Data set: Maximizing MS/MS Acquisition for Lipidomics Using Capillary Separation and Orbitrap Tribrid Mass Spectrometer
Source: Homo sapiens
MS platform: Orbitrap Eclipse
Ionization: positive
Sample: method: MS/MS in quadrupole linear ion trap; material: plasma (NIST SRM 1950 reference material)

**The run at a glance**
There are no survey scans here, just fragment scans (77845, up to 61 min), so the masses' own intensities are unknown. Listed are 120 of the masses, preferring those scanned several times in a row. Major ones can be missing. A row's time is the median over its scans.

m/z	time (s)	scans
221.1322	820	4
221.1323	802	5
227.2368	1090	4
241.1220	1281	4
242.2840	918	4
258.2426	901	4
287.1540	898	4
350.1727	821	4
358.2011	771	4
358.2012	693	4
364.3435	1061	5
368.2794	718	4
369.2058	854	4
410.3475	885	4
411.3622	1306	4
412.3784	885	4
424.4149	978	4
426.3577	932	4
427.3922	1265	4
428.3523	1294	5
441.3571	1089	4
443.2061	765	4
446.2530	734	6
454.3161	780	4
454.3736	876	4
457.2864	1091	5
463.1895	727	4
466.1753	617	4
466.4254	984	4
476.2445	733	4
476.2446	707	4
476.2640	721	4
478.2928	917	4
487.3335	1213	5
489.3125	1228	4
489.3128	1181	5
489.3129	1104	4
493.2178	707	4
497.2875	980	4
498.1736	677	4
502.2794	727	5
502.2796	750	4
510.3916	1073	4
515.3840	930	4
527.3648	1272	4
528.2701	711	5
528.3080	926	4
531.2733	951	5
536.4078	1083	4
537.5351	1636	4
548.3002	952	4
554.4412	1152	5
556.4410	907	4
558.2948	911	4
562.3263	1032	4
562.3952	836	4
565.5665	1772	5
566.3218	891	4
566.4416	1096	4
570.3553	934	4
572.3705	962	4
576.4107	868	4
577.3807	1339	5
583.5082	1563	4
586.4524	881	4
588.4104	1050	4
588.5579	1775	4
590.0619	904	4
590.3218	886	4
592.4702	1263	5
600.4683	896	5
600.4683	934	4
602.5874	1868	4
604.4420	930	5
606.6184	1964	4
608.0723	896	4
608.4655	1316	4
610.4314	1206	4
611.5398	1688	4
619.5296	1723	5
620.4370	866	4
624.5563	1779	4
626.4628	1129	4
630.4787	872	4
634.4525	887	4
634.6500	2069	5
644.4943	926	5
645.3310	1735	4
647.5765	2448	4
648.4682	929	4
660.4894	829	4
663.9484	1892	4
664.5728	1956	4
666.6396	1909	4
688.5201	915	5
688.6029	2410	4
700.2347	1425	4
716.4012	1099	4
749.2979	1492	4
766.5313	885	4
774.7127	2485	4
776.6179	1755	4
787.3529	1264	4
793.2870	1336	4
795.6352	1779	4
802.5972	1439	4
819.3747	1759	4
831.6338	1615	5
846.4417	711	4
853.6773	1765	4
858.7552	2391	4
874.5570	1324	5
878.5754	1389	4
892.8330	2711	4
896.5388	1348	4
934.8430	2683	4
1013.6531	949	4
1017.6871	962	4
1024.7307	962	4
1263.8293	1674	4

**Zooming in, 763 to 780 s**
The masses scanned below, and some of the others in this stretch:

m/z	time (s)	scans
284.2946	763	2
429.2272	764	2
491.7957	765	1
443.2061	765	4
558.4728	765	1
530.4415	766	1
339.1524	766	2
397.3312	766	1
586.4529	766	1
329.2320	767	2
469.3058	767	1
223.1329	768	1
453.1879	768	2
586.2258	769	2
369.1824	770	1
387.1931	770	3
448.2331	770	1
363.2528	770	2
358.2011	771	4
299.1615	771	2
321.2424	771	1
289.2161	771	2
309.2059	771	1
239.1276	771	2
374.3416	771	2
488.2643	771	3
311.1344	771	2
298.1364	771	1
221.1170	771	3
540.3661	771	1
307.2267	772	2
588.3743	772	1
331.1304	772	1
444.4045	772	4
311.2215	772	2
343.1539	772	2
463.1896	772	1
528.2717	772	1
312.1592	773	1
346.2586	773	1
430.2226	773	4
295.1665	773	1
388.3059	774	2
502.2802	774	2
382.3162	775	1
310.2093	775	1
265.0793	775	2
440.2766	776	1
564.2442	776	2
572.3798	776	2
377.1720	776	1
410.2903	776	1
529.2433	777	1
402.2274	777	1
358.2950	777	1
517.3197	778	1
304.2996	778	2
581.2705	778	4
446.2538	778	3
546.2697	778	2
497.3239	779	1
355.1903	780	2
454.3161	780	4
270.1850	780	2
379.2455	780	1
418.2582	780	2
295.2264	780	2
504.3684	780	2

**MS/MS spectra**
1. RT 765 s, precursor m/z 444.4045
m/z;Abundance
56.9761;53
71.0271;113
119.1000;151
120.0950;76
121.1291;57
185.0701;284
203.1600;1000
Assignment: Tentative composition C26H54NO4+. A better scan would help confirm this. Much of the strong signal is not assigned to this ion.

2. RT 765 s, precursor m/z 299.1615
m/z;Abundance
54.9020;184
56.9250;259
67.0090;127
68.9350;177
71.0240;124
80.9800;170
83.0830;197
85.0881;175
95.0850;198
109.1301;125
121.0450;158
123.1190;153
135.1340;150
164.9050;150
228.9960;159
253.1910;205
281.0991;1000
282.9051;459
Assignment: Tentative composition C17H24NaO3+. This ion alone may not settle the call.

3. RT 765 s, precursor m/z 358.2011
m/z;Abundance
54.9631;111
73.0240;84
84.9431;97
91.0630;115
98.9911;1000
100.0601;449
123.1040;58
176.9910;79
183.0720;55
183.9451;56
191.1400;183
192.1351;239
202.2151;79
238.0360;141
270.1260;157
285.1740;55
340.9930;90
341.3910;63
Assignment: Tentative composition C21H28NO4+. Much of the strong signal is not assigned to this ion.

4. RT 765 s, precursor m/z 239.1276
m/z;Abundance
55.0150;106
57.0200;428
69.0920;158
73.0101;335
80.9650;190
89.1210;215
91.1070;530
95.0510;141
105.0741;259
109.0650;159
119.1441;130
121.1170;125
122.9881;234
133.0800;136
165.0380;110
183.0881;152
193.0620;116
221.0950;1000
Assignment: No confident formula. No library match.

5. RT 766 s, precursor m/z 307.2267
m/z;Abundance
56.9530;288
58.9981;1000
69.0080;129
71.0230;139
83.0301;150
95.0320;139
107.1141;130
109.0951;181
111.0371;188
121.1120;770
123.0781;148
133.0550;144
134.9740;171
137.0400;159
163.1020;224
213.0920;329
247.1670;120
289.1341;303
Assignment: No confident formula. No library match.

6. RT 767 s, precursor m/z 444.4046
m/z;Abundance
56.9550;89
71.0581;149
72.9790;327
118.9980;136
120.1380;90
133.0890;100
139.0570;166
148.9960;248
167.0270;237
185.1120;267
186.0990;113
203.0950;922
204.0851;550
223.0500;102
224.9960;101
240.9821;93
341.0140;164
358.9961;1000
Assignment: Tentative composition C26H54NO4+. Much of the strong signal is not assigned to this ion.

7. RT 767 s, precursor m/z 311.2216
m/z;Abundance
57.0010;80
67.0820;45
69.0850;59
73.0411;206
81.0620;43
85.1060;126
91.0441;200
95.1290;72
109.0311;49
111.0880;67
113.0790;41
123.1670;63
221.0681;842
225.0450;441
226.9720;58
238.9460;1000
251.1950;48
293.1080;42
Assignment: Reads as siloxane background ion. A better scan would help confirm this. (p = 0.93)

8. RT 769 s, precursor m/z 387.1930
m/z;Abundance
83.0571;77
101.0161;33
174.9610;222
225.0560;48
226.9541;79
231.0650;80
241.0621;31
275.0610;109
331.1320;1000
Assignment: Tentative composition C21H27N2O5+. A better scan would help confirm this.

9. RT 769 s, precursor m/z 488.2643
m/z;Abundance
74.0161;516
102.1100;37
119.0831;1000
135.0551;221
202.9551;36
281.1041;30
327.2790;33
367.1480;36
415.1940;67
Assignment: Tentative composition C27H38NO7+. Much of the strong signal is not assigned to this ion.

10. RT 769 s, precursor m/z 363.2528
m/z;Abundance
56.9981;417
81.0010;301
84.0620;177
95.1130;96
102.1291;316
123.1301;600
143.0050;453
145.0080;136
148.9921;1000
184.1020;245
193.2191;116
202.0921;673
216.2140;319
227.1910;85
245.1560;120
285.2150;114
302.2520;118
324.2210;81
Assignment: Tentative composition C22H35O4+. Much of the strong signal is not assigned to this ion.

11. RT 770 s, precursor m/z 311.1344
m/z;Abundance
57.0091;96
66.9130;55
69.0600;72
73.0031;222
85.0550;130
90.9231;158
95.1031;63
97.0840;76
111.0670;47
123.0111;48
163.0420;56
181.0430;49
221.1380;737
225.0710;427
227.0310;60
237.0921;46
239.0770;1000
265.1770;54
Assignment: Reads as siloxane background ion. A better scan would help confirm this. (p = 0.93)

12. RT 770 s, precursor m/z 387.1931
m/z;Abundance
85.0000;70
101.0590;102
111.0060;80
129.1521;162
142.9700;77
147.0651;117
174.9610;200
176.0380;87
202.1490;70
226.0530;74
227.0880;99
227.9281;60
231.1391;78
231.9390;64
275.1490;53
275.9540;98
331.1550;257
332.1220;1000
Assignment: Tentative composition C21H27N2O5+. A better scan would help confirm this. Much of the strong signal is not assigned to this ion.

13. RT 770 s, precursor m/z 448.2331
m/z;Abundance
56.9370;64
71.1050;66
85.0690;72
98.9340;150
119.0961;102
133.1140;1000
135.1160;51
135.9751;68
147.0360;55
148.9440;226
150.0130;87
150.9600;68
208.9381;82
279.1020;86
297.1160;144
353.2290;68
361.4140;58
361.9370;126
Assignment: Composition C24H34NO7+; not identified further. A better scan would help confirm this. Much of the strong signal is not assigned to this ion.

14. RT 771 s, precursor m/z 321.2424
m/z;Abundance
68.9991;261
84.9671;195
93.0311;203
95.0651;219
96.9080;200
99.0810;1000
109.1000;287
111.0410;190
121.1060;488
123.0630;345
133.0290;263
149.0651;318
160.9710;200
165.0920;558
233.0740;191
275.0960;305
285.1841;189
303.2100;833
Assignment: Composition C20H33O3+; not identified further.

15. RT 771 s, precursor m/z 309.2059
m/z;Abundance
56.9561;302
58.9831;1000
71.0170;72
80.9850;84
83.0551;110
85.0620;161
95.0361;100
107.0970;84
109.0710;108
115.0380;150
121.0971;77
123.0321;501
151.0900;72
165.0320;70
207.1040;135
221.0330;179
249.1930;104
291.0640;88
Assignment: Composition C18H29O4+; not identified further. A better scan would help confirm this. Much of the strong signal is not assigned to this ion.

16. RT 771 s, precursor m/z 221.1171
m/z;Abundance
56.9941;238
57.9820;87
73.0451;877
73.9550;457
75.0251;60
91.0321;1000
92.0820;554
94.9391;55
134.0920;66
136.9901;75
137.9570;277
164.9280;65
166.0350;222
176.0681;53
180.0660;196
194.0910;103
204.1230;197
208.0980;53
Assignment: Composition C13H17O3+; not identified further. A better scan would help confirm this. Much of the strong signal is not assigned to this ion.

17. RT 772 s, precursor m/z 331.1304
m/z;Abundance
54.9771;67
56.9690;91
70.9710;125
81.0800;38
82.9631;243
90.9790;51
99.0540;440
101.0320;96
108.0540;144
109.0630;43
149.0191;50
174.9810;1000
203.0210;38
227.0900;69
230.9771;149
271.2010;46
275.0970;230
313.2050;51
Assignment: Tentative composition C17H24KO4+. This ion alone may not settle the call. Much of the strong signal is not assigned to this ion.

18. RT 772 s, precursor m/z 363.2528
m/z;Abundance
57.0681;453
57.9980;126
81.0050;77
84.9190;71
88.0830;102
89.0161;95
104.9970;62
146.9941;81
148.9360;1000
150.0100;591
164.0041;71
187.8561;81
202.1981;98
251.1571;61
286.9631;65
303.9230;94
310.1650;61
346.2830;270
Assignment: Tentative composition C22H35O4+. Much of the strong signal is not assigned to this ion.

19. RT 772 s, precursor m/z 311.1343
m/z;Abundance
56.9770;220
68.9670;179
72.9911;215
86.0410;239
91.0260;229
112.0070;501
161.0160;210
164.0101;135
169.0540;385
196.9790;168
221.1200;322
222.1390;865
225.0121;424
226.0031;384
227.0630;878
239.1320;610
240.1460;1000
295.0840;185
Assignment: Reads as siloxane background ion. A better scan would help confirm this. (p = 0.93)

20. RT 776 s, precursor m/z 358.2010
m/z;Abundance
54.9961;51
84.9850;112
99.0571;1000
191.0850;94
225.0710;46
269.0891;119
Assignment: Tentative composition C21H28NO4+. A better scan would help confirm this. Much of the strong signal is not assigned to this ion.

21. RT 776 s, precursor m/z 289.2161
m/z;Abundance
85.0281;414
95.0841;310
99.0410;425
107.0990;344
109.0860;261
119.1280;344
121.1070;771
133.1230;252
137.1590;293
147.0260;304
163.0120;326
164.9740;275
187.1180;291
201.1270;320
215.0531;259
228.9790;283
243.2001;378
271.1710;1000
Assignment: No confident formula. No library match.

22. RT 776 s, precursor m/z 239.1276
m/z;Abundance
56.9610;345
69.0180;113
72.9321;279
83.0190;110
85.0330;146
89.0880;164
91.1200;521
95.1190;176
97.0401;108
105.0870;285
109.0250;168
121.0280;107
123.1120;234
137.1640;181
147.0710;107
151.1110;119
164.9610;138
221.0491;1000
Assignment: Tentative composition C13H19O4+. This ion alone may not settle the call. Much of the strong signal is not assigned to this ion.

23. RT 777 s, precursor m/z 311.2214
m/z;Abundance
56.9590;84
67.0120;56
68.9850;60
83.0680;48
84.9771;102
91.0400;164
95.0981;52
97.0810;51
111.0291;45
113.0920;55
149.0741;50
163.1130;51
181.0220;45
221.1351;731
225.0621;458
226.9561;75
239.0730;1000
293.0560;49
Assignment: Reads as siloxane background ion. A better scan would help confirm this. (p = 0.93)

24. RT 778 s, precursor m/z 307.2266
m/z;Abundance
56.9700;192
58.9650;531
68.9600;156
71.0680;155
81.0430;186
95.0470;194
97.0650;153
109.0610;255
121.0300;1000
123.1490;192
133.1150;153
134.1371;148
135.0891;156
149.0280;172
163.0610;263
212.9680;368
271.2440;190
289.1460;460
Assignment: Tentative composition C19H31O3+. Much of the strong signal is not assigned to this ion.

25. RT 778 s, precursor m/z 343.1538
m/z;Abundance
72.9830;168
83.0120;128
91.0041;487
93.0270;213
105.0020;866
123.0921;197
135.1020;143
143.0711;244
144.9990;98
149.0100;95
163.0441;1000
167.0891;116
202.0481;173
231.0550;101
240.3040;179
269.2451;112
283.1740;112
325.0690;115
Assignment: Tentative composition C20H23O5+. Much of the strong signal is not assigned to this ion.

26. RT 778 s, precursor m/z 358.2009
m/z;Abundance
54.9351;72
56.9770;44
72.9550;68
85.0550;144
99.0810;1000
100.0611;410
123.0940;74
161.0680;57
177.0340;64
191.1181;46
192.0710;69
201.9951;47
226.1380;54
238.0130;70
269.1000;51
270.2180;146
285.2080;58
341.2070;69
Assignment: Tentative composition C21H28NO4+. (p = 0.56).
Peak assignments: 99.0810 C6H11O+

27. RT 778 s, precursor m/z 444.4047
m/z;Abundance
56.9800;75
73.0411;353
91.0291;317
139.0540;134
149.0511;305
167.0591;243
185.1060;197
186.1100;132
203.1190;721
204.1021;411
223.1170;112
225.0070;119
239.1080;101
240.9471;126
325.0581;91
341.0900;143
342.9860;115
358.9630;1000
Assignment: Tentative composition C26H54NO4+. A better scan would help confirm this. Much of the strong signal is not assigned to this ion.

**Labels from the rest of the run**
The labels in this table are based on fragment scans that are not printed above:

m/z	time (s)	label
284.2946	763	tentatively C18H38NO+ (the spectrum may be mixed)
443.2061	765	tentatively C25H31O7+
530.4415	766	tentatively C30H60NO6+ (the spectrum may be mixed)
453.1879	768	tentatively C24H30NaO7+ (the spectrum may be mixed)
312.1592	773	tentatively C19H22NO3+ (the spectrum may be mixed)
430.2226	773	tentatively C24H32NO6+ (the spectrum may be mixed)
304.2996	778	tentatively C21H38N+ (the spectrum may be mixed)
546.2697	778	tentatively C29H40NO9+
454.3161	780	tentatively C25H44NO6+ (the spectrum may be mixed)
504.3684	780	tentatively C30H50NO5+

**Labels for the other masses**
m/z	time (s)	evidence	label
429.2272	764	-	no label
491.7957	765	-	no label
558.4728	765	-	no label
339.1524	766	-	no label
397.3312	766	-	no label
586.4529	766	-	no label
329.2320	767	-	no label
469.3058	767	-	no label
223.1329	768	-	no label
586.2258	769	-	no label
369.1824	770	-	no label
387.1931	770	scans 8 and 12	tentatively C21H27N2O5+
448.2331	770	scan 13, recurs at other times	probably C24H34NO7+ (the spectrum may be mixed) (perhaps background, or a peak's tail)
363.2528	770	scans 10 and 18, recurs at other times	tentatively C22H35O4+ (the spectrum may be mixed) (perhaps background, or a peak's tail)
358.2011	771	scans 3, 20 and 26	tentatively C21H28NO4+ (the spectrum may be mixed)
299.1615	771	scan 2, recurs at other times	tentatively C17H24NaO3+ (perhaps background, or a peak's tail)
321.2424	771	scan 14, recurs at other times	probably C20H33O3+ (perhaps background, or a peak's tail)
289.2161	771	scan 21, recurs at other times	no label (perhaps background, or a peak's tail)
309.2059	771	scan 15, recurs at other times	probably C18H29O4+ (the spectrum may be mixed) (perhaps background, or a peak's tail)
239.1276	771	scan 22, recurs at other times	tentatively C13H19O4+ (the spectrum may be mixed) (perhaps background, or a peak's tail)
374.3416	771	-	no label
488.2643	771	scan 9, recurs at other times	tentatively C27H38NO7+ (the spectrum may be mixed) (perhaps background, or a peak's tail)
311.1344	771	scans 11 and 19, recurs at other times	probably a siloxane background ion (perhaps background, or a peak's tail)
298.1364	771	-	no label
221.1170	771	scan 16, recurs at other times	probably C13H17O3+ (the spectrum may be mixed) (perhaps background, or a peak's tail)
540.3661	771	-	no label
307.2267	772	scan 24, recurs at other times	tentatively C19H31O3+ (the spectrum may be mixed) (perhaps background, or a peak's tail)
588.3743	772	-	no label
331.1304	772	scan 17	tentatively C17H24KO4+ (the spectrum may be mixed)
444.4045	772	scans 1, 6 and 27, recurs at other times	tentatively C26H54NO4+ (the spectrum may be mixed) (perhaps background, or a peak's tail)
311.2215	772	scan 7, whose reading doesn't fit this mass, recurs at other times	no label (perhaps background, or a peak's tail)
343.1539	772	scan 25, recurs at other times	tentatively C20H23O5+ (the spectrum may be mixed) (perhaps background, or a peak's tail)
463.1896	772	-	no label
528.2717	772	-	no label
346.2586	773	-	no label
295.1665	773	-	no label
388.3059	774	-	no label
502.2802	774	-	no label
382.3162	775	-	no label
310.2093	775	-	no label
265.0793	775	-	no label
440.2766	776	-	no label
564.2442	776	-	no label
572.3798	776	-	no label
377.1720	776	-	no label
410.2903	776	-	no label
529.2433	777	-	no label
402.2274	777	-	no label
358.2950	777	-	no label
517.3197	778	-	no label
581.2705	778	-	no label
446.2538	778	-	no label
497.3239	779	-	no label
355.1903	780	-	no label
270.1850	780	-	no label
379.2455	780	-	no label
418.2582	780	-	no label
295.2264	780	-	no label